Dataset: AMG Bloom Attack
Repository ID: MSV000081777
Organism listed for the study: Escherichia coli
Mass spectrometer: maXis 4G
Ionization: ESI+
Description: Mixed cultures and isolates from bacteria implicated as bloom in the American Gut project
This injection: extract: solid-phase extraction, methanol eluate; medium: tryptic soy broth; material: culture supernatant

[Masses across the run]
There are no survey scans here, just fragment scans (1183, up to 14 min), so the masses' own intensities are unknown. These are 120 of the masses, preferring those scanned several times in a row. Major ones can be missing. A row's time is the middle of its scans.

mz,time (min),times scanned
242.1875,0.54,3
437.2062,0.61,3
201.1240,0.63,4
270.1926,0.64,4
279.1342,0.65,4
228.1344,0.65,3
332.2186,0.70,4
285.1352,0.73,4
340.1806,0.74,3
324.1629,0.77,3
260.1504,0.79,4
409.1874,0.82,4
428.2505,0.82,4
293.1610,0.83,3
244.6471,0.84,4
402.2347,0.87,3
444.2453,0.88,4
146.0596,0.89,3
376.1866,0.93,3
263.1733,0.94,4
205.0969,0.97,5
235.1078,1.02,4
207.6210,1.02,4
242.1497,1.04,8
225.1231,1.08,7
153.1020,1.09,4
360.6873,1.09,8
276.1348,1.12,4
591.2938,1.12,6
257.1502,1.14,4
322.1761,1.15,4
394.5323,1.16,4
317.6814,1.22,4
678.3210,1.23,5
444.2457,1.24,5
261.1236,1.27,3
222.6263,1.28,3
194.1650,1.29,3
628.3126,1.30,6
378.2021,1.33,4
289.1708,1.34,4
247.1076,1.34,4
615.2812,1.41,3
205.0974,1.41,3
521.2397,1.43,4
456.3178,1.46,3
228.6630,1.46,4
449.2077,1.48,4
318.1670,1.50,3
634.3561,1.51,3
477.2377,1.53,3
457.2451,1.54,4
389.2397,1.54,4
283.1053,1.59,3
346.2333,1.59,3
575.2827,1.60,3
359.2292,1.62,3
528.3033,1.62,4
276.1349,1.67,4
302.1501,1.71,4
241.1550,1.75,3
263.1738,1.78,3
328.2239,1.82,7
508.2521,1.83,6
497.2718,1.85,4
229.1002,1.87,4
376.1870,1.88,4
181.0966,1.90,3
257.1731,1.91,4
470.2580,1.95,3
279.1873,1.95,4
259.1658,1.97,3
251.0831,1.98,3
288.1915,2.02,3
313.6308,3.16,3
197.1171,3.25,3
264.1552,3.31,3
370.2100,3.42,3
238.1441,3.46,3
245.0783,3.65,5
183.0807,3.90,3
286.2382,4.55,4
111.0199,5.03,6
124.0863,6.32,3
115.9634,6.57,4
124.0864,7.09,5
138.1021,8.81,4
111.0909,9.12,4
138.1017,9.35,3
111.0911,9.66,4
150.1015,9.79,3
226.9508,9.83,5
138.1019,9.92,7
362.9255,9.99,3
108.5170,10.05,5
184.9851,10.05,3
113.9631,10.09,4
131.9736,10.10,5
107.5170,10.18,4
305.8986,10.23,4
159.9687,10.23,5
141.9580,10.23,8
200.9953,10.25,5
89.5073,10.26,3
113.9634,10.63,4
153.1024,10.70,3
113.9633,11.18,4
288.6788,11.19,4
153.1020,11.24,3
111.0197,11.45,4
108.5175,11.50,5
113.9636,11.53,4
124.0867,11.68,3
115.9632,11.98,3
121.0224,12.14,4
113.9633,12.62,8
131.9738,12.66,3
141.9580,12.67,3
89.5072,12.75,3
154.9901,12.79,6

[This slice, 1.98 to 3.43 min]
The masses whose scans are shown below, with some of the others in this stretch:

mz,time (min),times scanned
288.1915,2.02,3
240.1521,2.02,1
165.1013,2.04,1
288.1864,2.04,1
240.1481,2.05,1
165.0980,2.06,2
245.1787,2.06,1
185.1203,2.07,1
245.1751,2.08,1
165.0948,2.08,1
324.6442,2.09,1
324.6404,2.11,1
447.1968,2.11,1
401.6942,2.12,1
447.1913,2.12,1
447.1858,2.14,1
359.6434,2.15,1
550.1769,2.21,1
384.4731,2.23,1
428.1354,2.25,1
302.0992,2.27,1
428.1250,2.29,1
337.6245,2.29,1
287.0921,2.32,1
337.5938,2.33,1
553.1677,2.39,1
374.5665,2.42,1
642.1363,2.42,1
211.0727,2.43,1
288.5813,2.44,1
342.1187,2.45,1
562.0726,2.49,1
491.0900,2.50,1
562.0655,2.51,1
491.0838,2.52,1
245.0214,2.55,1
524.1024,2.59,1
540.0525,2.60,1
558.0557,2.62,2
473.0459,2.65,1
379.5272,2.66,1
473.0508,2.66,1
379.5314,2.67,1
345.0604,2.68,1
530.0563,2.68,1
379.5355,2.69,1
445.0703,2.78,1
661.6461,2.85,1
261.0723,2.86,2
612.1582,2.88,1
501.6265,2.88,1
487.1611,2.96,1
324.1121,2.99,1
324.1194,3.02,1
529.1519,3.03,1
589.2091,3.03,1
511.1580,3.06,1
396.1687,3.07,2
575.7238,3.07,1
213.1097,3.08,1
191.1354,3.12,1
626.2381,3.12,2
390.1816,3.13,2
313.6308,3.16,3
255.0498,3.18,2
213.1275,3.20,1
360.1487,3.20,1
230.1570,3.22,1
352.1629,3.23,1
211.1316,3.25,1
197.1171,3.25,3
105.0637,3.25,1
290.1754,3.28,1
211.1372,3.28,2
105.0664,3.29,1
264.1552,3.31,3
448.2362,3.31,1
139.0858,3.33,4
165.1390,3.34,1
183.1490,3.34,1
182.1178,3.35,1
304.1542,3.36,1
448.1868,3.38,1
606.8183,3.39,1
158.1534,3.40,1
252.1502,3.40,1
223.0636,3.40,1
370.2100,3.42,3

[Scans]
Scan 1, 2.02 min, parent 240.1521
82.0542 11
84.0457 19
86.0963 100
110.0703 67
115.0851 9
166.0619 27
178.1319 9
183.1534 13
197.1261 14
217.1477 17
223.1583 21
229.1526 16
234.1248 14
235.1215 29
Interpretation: Small ions: 86.0963 C5H12N+. Often a marker: 86.0963 (leucine or isoleucine immonium); isomers are possible.

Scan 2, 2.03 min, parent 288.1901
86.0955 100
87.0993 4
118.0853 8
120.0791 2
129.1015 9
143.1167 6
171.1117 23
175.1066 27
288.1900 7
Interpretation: [M+H]+ of C13H25N3O4; a weak lead is Ile-Gly-Val, CCC(C)C(N)C(=O)NCC(=O)NC(C(=O)O)C(C)C or something close to it. Class: Polypeptides.
Fragment ions:
- 86.0955 C5H12N+
- 118.0853 C5H12NO2+
- 129.1015 C6H13N2O+
- 143.1167 C7H15N2O+
- 171.1117 C8H15N2O2+
- 175.1066 C7H15N2O3+
- 288.1900 C13H26N3O4+ (precursor)

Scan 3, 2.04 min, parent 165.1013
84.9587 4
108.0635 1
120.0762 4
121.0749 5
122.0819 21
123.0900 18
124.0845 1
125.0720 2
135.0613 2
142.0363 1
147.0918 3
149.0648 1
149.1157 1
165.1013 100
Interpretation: C9H13N2O+; most likely C9H12N2O as [M+H]+. No structure assigned. Class: Diazines.
Fragment ions:
- 121.0749 C7H9N2+ (C2H4O lost)
- 123.0900 C7H11N2+ (C2H2O lost)
- 125.0720 C6H9N2O+ (C3H4 lost)
- 147.0918 C9H11N2+ (H2O lost)
- 165.1013 C9H13N2O+ (precursor)

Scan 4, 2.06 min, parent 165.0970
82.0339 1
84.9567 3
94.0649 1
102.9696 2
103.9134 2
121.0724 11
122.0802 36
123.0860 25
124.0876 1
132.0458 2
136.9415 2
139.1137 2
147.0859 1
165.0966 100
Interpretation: Candidate ion formulas, none certain: C4H13N4O3+, score 0.37. Neutral losses: C2H2O to 123.0860. Small ions: 122.0802 C4H12NO3+.

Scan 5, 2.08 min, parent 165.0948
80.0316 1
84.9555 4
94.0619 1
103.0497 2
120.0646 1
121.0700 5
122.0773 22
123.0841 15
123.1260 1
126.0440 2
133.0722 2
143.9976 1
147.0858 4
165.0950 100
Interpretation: Neutral losses: C2H2O to 123.0841.

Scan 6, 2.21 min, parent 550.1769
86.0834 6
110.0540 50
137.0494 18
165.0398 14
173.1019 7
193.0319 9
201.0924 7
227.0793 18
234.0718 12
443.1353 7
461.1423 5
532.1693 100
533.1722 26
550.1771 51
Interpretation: Best formula C22H22F3N9O5 as [M+H]+; not identified further.
Fragment ions:
- 137.0494 C7H6FN2+
- 532.1693 C22H21F3N9O4+ (H2O lost)
- 550.1771 C22H23F3N9O5+ (precursor)

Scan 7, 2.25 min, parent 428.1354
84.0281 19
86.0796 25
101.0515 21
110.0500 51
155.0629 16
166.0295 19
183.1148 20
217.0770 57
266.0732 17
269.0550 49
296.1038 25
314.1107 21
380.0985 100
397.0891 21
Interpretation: Neutral losses: CH5N to 397.0891.

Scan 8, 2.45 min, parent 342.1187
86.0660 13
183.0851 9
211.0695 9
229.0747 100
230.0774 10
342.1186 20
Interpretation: Candidate ion formulas, none certain: C15H20NO8+, score 0.43.

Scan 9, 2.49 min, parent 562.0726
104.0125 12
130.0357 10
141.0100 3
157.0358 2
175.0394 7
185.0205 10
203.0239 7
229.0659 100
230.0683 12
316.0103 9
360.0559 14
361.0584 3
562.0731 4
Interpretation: No annotation.

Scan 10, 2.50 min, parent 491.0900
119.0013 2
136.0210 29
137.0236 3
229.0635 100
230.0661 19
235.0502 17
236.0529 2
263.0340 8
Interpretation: Not annotated.

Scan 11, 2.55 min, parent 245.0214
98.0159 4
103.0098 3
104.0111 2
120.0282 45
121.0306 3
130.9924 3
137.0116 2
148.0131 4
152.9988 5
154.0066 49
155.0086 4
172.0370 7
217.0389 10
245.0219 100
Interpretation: Candidate ion formulas, none certain: C8H9N2O5S+, score 0.09.

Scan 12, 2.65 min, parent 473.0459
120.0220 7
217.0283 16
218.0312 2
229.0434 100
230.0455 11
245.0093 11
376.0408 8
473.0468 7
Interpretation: Candidate ion formulas, none certain: C20H13N2O12+, score 0.11.

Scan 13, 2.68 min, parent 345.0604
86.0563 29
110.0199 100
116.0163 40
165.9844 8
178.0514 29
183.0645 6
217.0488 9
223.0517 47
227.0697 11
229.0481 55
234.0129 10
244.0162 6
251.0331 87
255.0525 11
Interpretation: Unassigned.

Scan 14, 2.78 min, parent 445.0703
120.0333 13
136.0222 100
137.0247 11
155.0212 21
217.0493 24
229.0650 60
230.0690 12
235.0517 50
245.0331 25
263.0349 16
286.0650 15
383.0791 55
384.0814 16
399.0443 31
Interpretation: Candidate ion formulas, none certain: C20H17N2O8S+, score 0.10.

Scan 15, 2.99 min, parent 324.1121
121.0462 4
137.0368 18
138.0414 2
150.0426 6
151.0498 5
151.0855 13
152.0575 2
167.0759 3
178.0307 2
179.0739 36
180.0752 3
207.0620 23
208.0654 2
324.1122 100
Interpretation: Unknown.

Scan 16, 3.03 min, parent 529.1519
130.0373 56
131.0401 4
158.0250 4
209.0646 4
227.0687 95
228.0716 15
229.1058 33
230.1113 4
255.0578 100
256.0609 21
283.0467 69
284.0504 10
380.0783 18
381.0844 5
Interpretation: Candidate ion formulas, none certain: C22H29N2O11S+, score 0.09.

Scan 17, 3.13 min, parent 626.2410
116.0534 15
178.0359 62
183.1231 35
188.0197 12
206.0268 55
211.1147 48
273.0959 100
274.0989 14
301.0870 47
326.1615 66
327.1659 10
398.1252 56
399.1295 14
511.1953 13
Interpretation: Candidate ion formulas, none certain: C24H40N3O16+, score 0.13.

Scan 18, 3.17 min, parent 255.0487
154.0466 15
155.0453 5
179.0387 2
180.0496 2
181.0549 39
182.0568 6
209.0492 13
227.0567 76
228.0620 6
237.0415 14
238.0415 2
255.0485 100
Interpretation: C9H11ClF3N2O+ fits the precursor's mass; [M+H]+ of C9H10ClF3N2O. Structure not assigned.
Fragment ions:
- 181.0549 C6H11ClFN2O+ (C3F2 lost)
- 227.0567 C8H11ClF3N2+ (CO lost)
- 237.0415 C9H9ClF3N2+ (H2O lost)
- 255.0485 C9H11ClF3N2O+ (precursor)

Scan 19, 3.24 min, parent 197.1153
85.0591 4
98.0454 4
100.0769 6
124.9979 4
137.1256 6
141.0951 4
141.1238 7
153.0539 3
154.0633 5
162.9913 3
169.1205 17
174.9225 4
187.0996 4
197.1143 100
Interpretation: Neutral losses: CO to 169.1205.

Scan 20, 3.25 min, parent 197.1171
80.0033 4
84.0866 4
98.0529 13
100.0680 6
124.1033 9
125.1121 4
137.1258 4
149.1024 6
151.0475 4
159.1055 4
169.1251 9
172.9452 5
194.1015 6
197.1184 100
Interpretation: Tentative composition C11H17O3+. This scan alone may not settle the call.

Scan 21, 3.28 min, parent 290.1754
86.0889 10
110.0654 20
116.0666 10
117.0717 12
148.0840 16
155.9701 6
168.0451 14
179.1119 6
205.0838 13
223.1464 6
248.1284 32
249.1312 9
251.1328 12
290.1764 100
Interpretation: Tentative composition C17H24NO3+. Another ion of the same compound would help confirm this.

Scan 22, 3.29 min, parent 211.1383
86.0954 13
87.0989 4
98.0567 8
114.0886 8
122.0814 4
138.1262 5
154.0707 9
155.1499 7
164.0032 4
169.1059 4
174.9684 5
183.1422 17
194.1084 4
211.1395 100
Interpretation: Neutral losses: CO to 183.1422.

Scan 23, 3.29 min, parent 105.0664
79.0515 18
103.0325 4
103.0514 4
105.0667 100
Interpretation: Tentative composition C3H9N2O2+.

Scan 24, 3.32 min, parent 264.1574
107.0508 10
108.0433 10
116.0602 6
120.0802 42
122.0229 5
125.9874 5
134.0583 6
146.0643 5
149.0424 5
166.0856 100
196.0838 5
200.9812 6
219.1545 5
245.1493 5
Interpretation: C15H22NO3+; most likely C15H21NO3 as [M+H]+. No structure assigned. This scan alone may not settle the call.
Structure candidates for C15H21NO3 [M+H]+, most likely first:
- Phe-C6:0, CCCCCC(=O)NC(Cc1ccccc1)C(=O)O, p=0.13
- 2-(4-methylpentanoylamino)-3-phenylpropanoic acid, CC(C)CCC(=O)NC(Cc1ccccc1)C(=O)O, p=0.05
- not listed, p=0.82
Fragment ions:
- 108.0433 C6H6NO+
- 120.0802 C8H10N+
- 122.0229 C6H4NO2+
- 134.0583 C8H8NO+
- 166.0856 C9H12NO2+ (C6H10O lost)

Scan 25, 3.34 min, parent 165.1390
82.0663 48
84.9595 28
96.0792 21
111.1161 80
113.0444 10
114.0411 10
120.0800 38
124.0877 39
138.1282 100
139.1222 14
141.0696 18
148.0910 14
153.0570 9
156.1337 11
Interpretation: C10H17N2+; most likely C10H16N2 as [M+H]+. No structure assigned.
Fragment ions:
- 82.0663 C5H8N+ (C5H9N lost)
- 96.0792 C6H10N+ (C4H7N lost)
- 111.1161 C8H15+ (C2H2N2 lost)
- 120.0800 C8H10N+ (C2H7N lost)
- 138.1282 C9H16N+ (HCN lost)
- 139.1222 C8H15N2+ (C2H2 lost)

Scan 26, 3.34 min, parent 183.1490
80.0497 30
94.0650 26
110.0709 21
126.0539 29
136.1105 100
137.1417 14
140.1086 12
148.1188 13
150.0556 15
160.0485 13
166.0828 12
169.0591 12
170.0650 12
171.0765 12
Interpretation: Tentative composition C10H19N2O+.

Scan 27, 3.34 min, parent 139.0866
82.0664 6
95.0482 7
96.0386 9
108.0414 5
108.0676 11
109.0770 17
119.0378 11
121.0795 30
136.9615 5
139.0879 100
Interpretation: Small ions: 109.0770 C6H9N2+, 82.0664 C5H8N+.

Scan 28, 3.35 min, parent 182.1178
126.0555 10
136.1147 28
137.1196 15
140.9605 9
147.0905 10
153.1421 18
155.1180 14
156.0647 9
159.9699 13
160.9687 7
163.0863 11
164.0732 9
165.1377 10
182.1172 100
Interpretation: Tentative composition C10H16NO2+.

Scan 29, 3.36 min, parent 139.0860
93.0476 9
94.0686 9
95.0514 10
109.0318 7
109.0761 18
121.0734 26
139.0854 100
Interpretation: Ion formula C7H11N2O+; adduct and structure open. This scan alone may not settle the call.

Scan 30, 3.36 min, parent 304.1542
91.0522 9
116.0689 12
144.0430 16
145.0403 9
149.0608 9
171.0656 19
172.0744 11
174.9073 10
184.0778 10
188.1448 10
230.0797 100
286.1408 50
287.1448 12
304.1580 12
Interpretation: Tentative composition C17H22NO4+.
Structure candidates for C17H21NO4 [M+H]+, most likely first:
- Hydromorphinol, CN1CCC23c4c5ccc(O)c4OC2C(O)CCC3(O)C1C5, p=0.24
- COc1ccc(-c2cc(C3(O)CCOC(C)(C)C3)on2)cc1, p=0.04
- Carinatine, COc1cc2c(cc1O)C1C(O)C(CO)C=C3CCN(C2)C31, p=0.03
- not listed, p=0.69
Fragment ions:
- 116.0689 C5H10NO2+
- 144.0430 C9H6NO+
- 149.0608 C9H9O2+
- 171.0656 C8H11O4+
- 172.0744 C11H10NO+
- 188.1448 C13H18N+
- 230.0797 C13H12NO3+ (C4H10O lost)
- 286.1408 C17H20NO3+ (H2O lost)

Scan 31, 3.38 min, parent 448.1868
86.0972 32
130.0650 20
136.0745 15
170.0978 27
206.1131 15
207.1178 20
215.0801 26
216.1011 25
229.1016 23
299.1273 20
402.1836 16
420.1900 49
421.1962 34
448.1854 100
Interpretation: Tentative composition C25H26N3O5+. This scan alone may not settle the call.
Fragment ions:
- 86.0972 C5H12N+
- 130.0650 C9H8N+
- 136.0745 C8H10NO+
- 206.1131 C7H16N3O4+
- 207.1178 C16H15+
- 215.0801 C12H11N2O2+
- 216.1011 C13H14NO2+
- 229.1016 C18H13+
- 299.1273 C18H19O4+
- 402.1836 C24H24N3O3+ (CH2O2 lost)
- 420.1900 C24H26N3O4+ (CO lost)
- 448.1854 C25H26N3O5+ (precursor)

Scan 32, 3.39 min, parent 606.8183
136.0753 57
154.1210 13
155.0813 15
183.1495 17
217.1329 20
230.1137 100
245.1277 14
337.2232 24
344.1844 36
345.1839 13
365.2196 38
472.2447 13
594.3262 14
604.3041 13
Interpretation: Unassigned.

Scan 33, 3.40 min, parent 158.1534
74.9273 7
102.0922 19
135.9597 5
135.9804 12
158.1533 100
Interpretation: C9H20NO+; most likely C9H19NO as [M+H]+. No structure assigned.

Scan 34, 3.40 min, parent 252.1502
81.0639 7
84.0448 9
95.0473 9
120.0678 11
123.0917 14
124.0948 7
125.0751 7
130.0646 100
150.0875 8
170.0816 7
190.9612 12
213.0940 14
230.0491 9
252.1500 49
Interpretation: Tentative composition C16H18N3+.
Fragment ions:
- 123.0917 C7H11N2+
- 130.0646 C9H8N+
- 252.1500 C16H18N3+ (precursor)

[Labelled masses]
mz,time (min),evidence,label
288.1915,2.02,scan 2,"tentatively Ile-Gly-Val or an isomer, C13H25N3O4 [M+H]+"
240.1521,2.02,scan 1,not assigned
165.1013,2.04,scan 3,probably C9H12N2O [M+H]+
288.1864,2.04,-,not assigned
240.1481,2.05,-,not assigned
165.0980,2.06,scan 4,not assigned
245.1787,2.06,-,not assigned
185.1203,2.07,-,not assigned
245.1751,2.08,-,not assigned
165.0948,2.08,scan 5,not assigned
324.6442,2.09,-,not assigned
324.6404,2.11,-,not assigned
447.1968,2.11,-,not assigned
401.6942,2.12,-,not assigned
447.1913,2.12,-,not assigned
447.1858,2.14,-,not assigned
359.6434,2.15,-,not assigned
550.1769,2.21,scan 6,probably C22H22F3N9O5 [M+H]+
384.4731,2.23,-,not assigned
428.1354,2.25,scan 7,not assigned
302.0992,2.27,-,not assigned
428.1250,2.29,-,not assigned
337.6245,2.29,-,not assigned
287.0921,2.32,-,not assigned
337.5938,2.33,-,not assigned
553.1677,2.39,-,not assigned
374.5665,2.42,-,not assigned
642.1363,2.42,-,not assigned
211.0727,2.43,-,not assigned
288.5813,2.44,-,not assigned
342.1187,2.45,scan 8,not assigned
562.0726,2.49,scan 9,not assigned
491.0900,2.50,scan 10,not assigned
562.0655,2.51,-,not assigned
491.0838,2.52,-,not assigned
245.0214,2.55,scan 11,not assigned
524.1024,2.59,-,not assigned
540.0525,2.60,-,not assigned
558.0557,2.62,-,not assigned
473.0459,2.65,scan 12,not assigned
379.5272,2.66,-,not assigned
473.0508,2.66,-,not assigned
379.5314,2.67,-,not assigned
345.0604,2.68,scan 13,not assigned
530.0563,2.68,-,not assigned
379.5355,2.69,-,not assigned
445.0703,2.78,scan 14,not assigned
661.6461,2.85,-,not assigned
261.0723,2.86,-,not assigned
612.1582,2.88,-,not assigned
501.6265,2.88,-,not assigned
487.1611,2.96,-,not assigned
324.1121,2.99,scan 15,not assigned
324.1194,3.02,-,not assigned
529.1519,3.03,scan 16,not assigned
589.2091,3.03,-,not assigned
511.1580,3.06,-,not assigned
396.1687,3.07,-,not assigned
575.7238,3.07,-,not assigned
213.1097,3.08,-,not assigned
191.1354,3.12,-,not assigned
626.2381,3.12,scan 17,not assigned
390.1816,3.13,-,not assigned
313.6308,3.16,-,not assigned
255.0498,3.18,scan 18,probably C9H10ClF3N2O [M+H]+
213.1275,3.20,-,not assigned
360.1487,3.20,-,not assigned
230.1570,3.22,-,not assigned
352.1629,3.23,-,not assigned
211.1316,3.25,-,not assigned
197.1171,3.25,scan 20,tentatively C11H17O3+
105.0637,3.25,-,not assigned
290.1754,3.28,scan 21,tentatively C17H24NO3+
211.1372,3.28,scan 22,not assigned
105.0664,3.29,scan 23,tentatively C3H9N2O2+
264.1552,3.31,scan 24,probably C15H21NO3 [M+H]+
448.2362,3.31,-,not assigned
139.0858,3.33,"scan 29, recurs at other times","probably C7H11N2O+ (perhaps background, or a peak's tail)"
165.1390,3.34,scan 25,probably C10H16N2 [M+H]+
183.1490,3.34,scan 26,tentatively C10H19N2O+
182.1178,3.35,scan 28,tentatively C10H16NO2+
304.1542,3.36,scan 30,tentatively C17H22NO4+
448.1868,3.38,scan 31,tentatively C25H26N3O5+
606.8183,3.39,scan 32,not assigned
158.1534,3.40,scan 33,probably C9H19NO [M+H]+
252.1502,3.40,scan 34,tentatively C16H18N3+
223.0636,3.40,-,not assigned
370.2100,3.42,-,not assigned